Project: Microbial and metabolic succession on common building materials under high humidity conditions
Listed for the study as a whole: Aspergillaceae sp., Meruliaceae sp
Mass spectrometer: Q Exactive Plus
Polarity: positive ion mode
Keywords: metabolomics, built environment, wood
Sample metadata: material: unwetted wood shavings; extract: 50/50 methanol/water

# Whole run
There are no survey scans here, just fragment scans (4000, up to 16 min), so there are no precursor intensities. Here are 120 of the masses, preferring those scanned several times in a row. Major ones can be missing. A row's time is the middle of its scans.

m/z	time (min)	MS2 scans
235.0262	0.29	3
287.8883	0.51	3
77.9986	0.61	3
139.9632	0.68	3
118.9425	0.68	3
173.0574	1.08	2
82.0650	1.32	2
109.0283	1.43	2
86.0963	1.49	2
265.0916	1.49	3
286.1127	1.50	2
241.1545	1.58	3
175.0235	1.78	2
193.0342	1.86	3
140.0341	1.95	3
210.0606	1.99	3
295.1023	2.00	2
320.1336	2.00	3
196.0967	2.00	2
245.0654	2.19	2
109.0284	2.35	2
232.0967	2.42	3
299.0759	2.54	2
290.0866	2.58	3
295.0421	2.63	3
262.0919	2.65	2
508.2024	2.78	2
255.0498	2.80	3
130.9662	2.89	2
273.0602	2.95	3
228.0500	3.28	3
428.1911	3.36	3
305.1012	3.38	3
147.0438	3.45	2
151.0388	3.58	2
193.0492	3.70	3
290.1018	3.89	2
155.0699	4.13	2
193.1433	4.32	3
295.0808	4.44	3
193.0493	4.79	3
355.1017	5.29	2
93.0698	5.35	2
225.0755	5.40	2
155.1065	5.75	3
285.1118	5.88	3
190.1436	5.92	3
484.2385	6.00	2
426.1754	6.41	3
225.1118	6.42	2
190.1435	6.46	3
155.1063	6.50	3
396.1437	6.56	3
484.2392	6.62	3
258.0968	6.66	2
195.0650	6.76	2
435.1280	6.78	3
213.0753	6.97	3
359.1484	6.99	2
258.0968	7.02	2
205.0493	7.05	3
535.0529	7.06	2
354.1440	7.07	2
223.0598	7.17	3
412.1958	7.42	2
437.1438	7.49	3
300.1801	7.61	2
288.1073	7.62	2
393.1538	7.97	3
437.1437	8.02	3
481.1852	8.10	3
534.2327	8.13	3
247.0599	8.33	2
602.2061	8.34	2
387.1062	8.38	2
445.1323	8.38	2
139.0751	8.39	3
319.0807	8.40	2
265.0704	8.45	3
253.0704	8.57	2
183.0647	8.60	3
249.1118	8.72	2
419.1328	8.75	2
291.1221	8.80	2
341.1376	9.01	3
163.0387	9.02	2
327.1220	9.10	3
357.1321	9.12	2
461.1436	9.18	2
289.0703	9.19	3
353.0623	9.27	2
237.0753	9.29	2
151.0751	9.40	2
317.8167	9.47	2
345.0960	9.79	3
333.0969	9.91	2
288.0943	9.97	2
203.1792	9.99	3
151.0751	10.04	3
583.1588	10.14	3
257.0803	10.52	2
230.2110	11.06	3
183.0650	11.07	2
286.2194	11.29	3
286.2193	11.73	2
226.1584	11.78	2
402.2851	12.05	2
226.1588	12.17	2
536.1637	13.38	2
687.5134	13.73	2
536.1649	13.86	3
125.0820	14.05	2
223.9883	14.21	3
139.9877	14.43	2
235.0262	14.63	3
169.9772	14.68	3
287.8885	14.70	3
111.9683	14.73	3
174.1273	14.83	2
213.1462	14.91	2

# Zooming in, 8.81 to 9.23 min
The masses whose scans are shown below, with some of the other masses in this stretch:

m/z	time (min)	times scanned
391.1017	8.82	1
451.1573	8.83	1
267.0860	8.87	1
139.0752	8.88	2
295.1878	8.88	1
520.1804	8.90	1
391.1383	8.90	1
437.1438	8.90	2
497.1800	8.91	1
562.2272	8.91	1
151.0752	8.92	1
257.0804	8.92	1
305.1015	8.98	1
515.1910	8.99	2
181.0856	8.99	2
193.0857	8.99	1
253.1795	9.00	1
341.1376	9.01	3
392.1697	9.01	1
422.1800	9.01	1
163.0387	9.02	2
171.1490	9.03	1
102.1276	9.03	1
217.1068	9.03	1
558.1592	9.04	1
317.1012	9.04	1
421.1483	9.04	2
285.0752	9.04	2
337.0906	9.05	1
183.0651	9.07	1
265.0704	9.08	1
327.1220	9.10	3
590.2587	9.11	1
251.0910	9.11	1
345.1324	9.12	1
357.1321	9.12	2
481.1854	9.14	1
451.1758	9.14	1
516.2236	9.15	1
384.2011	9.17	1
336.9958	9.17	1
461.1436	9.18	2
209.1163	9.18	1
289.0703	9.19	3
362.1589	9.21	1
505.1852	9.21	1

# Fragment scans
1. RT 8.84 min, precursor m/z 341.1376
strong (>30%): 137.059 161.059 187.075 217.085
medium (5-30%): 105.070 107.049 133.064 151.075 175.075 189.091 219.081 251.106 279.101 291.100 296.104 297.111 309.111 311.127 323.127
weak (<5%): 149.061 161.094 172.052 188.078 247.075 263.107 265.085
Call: Composition C20H21O5+; not identified further. Estimated probability 1.00.
Peak assignments: 323.127 C20H19O4+ (H2O lost) | 311.127 C19H19O4+ (CH2O lost) | 309.111 C19H17O4+ (CH4O lost) | 297.111 C18H17O4+ (C2H4O lost) | 296.104 C18H16O4+• | 291.100 C19H15O3+ | 279.101 C18H15O3+ (C2H6O2 lost) | 265.085 C17H13O3+ (C3H8O2 lost) | 263.107 C18H15O2+ (C2H6O3 lost) | 251.106 C17H15O2+ (C3H6O3 lost) | 247.075 C17H11O2+ | 219.081 C16H11O+ | 217.085 C13H13O3+ | 189.091 C12H13O2+ | 187.075 C12H11O2+ | 175.075 C11H11O2+ | 161.059 C10H9O2+ | 151.075 C9H11O2+ | 137.059 C8H9O2+ | 133.064 C9H9O+ | 107.049 C7H7O+ | 105.070 C8H9+

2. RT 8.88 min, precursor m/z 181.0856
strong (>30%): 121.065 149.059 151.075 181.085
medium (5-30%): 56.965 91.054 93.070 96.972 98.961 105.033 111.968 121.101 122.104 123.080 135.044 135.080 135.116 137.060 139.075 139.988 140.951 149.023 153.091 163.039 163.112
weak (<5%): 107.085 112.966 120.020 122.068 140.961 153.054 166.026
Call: C10H13O3+; most likely C10H12O3 as [M+H]+. No structure assigned. Estimated probability 0.74.
Peak assignments: 181.085 C10H13O3+ precursor | 153.091 C9H13O2+ (CO lost) | 153.054 C8H9O3+ (C2H4 lost) | 151.075 C9H11O2+ (CH2O lost) | 149.059 C9H9O2+ (CH4O lost) | 139.075 C8H11O2+ (C2H2O lost) | 137.060 C8H9O2+ (C2H4O lost) | 135.080 C9H11O+ (CH2O2 lost) | 135.044 C8H7O2+ (C2H6O lost) | 123.080 C8H11O+ (C2H2O2 lost) | 121.065 C8H9O+ (C2H4O2 lost) | 107.085 C8H11+ (C2H2O3 lost) | 105.033 C7H5O+ (C3H8O2 lost) | 93.070 C7H9+ (C3H4O3 lost) | 91.054 C7H7+ (C3H6O3 lost)
Ranked candidates for C10H14O4 [M+H-H2O]+: 1-(3,4-Dimethoxyphenyl)-1,2-ethanediol, COc1ccc(C(O)CO)cc1OC (17%) | other (83%)

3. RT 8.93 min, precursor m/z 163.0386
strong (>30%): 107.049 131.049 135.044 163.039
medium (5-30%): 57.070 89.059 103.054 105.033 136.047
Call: Composition C9H7O3+; not identified further. Estimated probability 1.00.
Peak assignments: 163.039 C9H7O3+ precursor | 135.044 C8H7O2+ (CO lost) | 107.049 C7H7O+ (C2O2 lost) | 105.033 C7H5O+ (C2H2O2 lost)

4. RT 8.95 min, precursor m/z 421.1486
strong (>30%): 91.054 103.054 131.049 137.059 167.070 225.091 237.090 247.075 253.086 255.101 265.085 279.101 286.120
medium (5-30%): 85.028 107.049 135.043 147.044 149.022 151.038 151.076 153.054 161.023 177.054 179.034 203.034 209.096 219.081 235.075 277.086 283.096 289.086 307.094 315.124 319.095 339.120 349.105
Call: C21H25O9+; most likely C21H24O9 as [M+H]+. No structure assigned. Estimated probability 0.96.
Peak assignments: 349.105 C21H17O5+ | 319.095 C20H15O4+ | 315.124 C18H19O5+ | 289.086 C19H13O3+ | 286.120 C17H18O4+• | 283.096 C17H15O4+ | 279.101 C18H15O3+ | 277.086 C18H13O3+ | 255.101 C16H15O3+ | 253.086 C16H13O3+ | 237.090 C16H13O2+ | 225.091 C15H13O2+ | 209.096 C15H13O+ | 203.034 C11H7O4+ | 179.034 C9H7O4+ | 177.054 C10H9O3+ | 167.070 C9H11O3+ | 161.023 C9H5O3+ | 153.054 C8H9O3+ | 151.076 C9H11O2+ | 151.038 C8H7O3+ | 149.022 C8H5O3+ | 147.044 C9H7O2+ | 137.059 C8H9O2+ | 135.043 C8H7O2+ | 131.049 C9H7O+ | 107.049 C7H7O+ | 103.054 C8H7+ | 91.054 C7H7+ | 85.028 C4H5O2+

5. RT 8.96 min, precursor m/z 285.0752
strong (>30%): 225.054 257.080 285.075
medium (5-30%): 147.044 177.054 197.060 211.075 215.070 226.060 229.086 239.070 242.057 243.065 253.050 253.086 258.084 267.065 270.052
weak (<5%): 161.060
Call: Composition C16H13O5+; not identified further. Estimated probability 1.00.
Peak assignments: 285.075 C16H13O5+ precursor | 270.052 C15H10O5+• | 267.065 C16H11O4+ (H2O lost) | 257.080 C15H13O4+ (CO lost) | 253.050 C15H9O4+ (CH4O lost) | 243.065 C14H11O4+ (C2H2O lost) | 242.057 C14H10O4+• | 239.070 C15H11O3+ (CH2O2 lost) | 229.086 C14H13O3+ (C2O2 lost) | 225.054 C14H9O3+ (C2H4O2 lost) | 215.070 C13H11O3+ (C3H2O2 lost) | 211.075 C14H11O2+ (C2H2O3 lost) | 197.060 C13H9O2+ (C3H4O3 lost) | 177.054 C10H9O3+ | 161.060 C10H9O2+ | 147.044 C9H7O2+

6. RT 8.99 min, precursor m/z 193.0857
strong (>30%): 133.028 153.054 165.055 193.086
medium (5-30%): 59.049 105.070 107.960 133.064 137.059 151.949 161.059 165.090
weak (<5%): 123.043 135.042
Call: Composition C11H13O3+; not identified further. Estimated probability 1.00.
Peak assignments: 193.086 C11H13O3+ precursor | 165.090 C10H13O2+ (CO lost) | 165.055 C9H9O3+ (C2H4 lost) | 161.059 C10H9O2+ (CH4O lost) | 153.054 C8H9O3+ (C3H4 lost) | 137.059 C8H9O2+ (C3H4O lost) | 133.064 C9H9O+ (C2H4O2 lost) | 133.028 C8H5O2+ (C3H8O lost) | 123.043 C7H7O2+ (C4H6O lost) | 105.070 C8H9+ (C3H4O3 lost) | 59.049 C3H7O+

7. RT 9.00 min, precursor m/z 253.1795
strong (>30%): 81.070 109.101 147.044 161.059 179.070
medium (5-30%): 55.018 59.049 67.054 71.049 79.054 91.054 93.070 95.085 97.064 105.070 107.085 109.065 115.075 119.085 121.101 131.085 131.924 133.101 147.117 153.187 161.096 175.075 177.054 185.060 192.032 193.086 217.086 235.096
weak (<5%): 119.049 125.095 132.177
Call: Composition C15H25O3+; not identified further. Some main peaks are unassigned, so the spectrum may be mixed.

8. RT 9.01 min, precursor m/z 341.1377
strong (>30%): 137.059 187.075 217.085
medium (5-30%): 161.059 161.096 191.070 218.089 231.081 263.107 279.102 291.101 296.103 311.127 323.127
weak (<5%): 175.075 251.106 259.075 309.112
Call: Composition C20H21O5+; not identified further. Estimated probability 1.00.
Peak assignments: 323.127 C20H19O4+ (H2O lost) | 311.127 C19H19O4+ (CH2O lost) | 309.112 C19H17O4+ (CH4O lost) | 291.101 C19H15O3+ | 279.102 C18H15O3+ (C2H6O2 lost) | 263.107 C18H15O2+ (C2H6O3 lost) | 259.075 C18H11O2+ | 251.106 C17H15O2+ (C3H6O3 lost) | 231.081 C17H11O+ | 217.085 C13H13O3+ | 191.070 C11H11O3+ | 187.075 C12H11O2+ | 175.075 C11H11O2+ | 161.096 C11H13O+ | 161.059 C10H9O2+ | 137.059 C8H9O2+

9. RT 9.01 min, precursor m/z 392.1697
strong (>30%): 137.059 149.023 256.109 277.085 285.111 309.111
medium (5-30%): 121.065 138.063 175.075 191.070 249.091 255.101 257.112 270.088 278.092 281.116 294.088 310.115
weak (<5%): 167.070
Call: C20H26NO7+; most likely C20H22O7 as [M+NH4]+. No structure assigned. Estimated probability 0.94.
Peak assignments: 309.111 C19H17O4+ | 294.088 C18H14O4+• | 285.111 C17H17O4+ | 281.116 C18H17O3+ | 278.092 C18H14O3+• | 277.085 C18H13O3+ | 270.088 C16H14O4+• | 256.109 C16H16O3+• | 255.101 C16H15O3+ | 249.091 C17H13O2+ | 191.070 C11H11O3+ | 175.075 C11H11O2+ | 167.070 C9H11O3+ | 149.023 C8H5O3+ | 137.059 C8H9O2+ | 121.065 C8H9O+

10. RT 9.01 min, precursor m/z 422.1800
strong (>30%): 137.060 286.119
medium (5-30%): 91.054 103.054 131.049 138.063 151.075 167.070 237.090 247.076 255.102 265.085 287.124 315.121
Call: C21H28NO8+; most likely C21H24O8 as [M+NH4]+. No structure assigned. Estimated probability 0.90.
Peak assignments: 315.121 C18H19O5+ | 286.119 C17H18O4+• | 255.102 C16H15O3+ | 167.070 C9H11O3+ | 151.075 C9H11O2+ | 137.060 C8H9O2+ | 131.049 C9H7O+ | 103.054 C8H7+ | 91.054 C7H7+

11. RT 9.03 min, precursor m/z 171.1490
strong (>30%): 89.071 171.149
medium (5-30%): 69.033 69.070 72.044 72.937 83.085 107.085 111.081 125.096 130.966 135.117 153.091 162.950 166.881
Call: C9H19N2O+; most likely C9H18N2O as [M+H]+. No structure assigned. Estimated probability 0.98.
Peak assignments: 171.149 C9H19N2O+ precursor | 125.096 C8H13O+ (CH6N2 lost) | 111.081 C7H11O+ (C2H8N2 lost) | 107.085 C8H11+ | 89.071 C3H9N2O+ (C6H10 lost) | 83.085 C6H11+ (C3H8N2O lost) | 72.044 C3H6NO+ (C6H13N lost) | 69.070 C5H9+ | 69.033 C4H5O+
Ranked candidates for C9H18N2O [M+H]+: 3-Cyclohexyl-1,1-dimethylurea, CN(C)C(=O)NC1CCCCC1 (18%) | 3-(cyclohexylamino)propanamide, NC(=O)CCNC1CCCCC1 (4%) | other (78%)

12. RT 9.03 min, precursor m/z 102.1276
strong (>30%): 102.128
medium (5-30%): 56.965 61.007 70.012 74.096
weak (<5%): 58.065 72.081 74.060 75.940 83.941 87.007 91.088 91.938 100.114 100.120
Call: C6H16N+; most likely C6H15N as [M+H]+. No structure assigned.

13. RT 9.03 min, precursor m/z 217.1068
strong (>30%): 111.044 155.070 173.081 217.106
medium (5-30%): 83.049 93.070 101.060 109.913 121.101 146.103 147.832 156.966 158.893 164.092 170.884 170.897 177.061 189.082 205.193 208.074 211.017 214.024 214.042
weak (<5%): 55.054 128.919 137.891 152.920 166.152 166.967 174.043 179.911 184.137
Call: C10H17O5+; most likely C10H16O5 as [M+H]+. No structure assigned. Estimated probability 0.76.
Peak assignments: 217.106 C10H17O5+ precursor | 173.081 C8H13O4+ (C2H4O lost) | 155.070 C8H11O3+ (C2H6O2 lost) | 121.101 C9H13+ (CH4O5 lost) | 111.044 C6H7O2+ | 101.060 C5H9O2+ | 93.070 C7H9+ | 83.049 C5H7O+ | 55.054 C4H7+

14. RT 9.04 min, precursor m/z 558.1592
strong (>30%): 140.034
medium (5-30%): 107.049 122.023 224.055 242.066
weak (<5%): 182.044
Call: Formula candidates: C27H28NO12+, score 0.66. If C27H28NO12+: peaks explained: 242.066 C10H12NO6+, 224.055 C10H10NO5+, 182.044 C8H8NO4+, 107.049 C7H7O+.

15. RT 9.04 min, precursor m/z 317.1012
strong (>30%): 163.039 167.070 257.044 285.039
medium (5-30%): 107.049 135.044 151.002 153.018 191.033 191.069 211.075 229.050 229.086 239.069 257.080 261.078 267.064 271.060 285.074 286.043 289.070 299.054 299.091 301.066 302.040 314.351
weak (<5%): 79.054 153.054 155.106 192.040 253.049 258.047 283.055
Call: Composition C17H17O6+; not identified further. Estimated probability 0.90.
Peak assignments: 299.091 C17H15O5+ (H2O lost) | 289.070 C15H13O6+ (C2H4 lost) | 285.074 C16H13O5+ (CH4O lost) | 271.060 C15H11O5+ (C2H6O lost) | 267.064 C16H11O4+ | 257.080 C15H13O4+ (C2H4O2 lost) | 257.044 C14H9O5+ (C3H8O lost) | 253.049 C15H9O4+ | 239.069 C15H11O3+ (C2H6O3 lost) | 229.086 C14H13O3+ (C3H4O3 lost) | 229.050 C13H9O4+ (C4H8O2 lost) | 211.075 C14H11O2+ | 191.069 C11H11O3+ | 191.033 C10H7O4+ | 167.070 C9H11O3+ | 163.039 C9H7O3+ | 153.054 C8H9O3+ | 153.018 C7H5O4+ | 135.044 C8H7O2+ | 107.049 C7H7O+ | 79.054 C6H7+
Ranked candidates for C17H16O6 [M+H]+: Astragaluquinone, COc1ccc2c(c1OC)OCC(C1=CC(=O)C=C(O)C1=O)C2 (14%) | violanone, COc1ccc(C2COc3cc(O)ccc3C2=O)c(OC)c1O (7%) | Lespedeol C, COc1c(O)ccc(C2COc3cc(O)ccc3C2=O)c1OC (6%) | COc1cc(O)c(C2COc3cc(O)ccc3C2=O)cc1OC (4%) | other (69%)

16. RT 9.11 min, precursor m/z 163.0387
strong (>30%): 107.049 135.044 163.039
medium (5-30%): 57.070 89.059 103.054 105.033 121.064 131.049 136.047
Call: Composition C9H7O3+; not identified further. Estimated probability 1.00.
Peak assignments: 163.039 C9H7O3+ precursor | 135.044 C8H7O2+ (CO lost) | 107.049 C7H7O+ (C2O2 lost) | 105.033 C7H5O+ (C2H2O2 lost)

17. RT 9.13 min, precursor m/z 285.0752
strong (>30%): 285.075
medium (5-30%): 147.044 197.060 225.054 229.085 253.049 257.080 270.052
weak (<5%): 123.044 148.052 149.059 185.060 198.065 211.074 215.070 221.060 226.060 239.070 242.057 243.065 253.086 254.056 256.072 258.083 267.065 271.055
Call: C16H13O5+; most likely C16H12O5 as [M+H]+. No structure assigned. Estimated probability 0.81.
Peak assignments: 285.075 C16H13O5+ precursor | 270.052 C15H10O5+• | 267.065 C16H11O4+ (H2O lost) | 257.080 C15H13O4+ (CO lost) | 253.049 C15H9O4+ (CH4O lost) | 243.065 C14H11O4+ (C2H2O lost) | 242.057 C14H10O4+• | 239.070 C15H11O3+ (CH2O2 lost) | 229.085 C14H13O3+ (C2O2 lost) | 225.054 C14H9O3+ (C2H4O2 lost) | 221.060 C15H9O2+ (CH2O2 + H2O lost) | 215.070 C13H11O3+ (C3H2O2 lost) | 211.074 C14H11O2+ (C2H2O3 lost) | 197.060 C13H9O2+ (C3H4O3 lost) | 185.060 C12H9O2+ | 149.059 C9H9O2+ | 148.052 C9H8O2+• | 147.044 C9H7O2+ | 123.044 C7H7O2+

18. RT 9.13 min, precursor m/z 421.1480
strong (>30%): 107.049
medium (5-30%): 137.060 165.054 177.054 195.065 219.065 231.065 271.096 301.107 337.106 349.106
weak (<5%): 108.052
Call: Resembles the [M+H]+ spectrum of Nothofagin (O=C(CCc1ccc(O)cc1)c1c(O)cc(O)c(C2OC(CO)C(O)C(O)C2O)c1O, m/z 437.1442); the precursor differs by -O. That gives C21H24O9 ([M+H]+). Most simply one oxygen fewer (a deoxy form), position undetermined. Treat the relationship as a lead only.
Peak assignments: 349.106 C21H17O5+ | 337.106 C20H17O5+ | 301.107 C17H17O5+ | 271.096 C16H15O4+ | 231.065 C13H11O4+ | 219.065 C12H11O4+ | 195.065 C10H11O4+ | 177.054 C10H9O3+ | 165.054 C9H9O3+ | 107.049 C7H7O+

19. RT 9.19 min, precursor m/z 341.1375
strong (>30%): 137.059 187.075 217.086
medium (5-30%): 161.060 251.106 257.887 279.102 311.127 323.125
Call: Composition C20H21O5+; not identified further. Estimated probability 1.00.
Peak assignments: 311.127 C19H19O4+ (CH2O lost) | 279.102 C18H15O3+ (C2H6O2 lost) | 251.106 C17H15O2+ (C3H6O3 lost) | 217.086 C13H13O3+ | 187.075 C12H11O2+ | 161.060 C10H9O2+ | 137.059 C8H9O2+

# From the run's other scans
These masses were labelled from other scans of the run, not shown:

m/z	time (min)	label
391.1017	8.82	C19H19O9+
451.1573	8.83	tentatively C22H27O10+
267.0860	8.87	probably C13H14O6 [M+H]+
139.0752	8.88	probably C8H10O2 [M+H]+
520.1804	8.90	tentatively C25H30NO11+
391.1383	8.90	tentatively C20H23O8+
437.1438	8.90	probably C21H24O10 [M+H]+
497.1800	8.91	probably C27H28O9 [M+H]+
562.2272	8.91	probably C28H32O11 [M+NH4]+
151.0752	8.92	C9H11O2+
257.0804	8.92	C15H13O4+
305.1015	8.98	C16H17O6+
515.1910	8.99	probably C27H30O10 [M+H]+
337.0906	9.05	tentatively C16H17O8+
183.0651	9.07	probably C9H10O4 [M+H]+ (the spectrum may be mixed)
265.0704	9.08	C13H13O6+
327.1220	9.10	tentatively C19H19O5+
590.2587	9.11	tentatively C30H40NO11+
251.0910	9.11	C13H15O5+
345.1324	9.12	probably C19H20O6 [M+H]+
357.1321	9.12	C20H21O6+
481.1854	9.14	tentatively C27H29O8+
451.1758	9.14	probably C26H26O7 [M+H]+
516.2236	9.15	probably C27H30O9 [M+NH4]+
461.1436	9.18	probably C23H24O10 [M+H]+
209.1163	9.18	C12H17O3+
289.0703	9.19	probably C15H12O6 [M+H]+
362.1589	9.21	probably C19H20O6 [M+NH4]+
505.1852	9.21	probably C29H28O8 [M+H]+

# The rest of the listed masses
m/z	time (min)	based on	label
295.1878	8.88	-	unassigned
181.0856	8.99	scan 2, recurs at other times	probably C10H12O3 [M+H]+ (perhaps background, or a peak's tail)
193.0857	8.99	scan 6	C11H13O3+
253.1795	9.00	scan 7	probably C15H25O3+ (the spectrum may be mixed)
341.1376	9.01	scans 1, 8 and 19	C20H21O5+
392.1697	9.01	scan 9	probably C20H22O7 [M+NH4]+
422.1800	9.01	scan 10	probably C21H24O8 [M+NH4]+
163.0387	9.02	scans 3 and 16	C9H7O3+
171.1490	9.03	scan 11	probably C9H18N2O [M+H]+
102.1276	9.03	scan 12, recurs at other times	probably C6H15N [M+H]+ (perhaps background, or a peak's tail)
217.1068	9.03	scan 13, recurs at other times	probably C10H16O5 [M+H]+ (perhaps background, or a peak's tail)
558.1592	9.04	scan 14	unassigned
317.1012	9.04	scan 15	C17H17O6+
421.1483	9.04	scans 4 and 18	probably C21H24O9 [M+H]+
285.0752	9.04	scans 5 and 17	probably C16H12O5 [M+H]+
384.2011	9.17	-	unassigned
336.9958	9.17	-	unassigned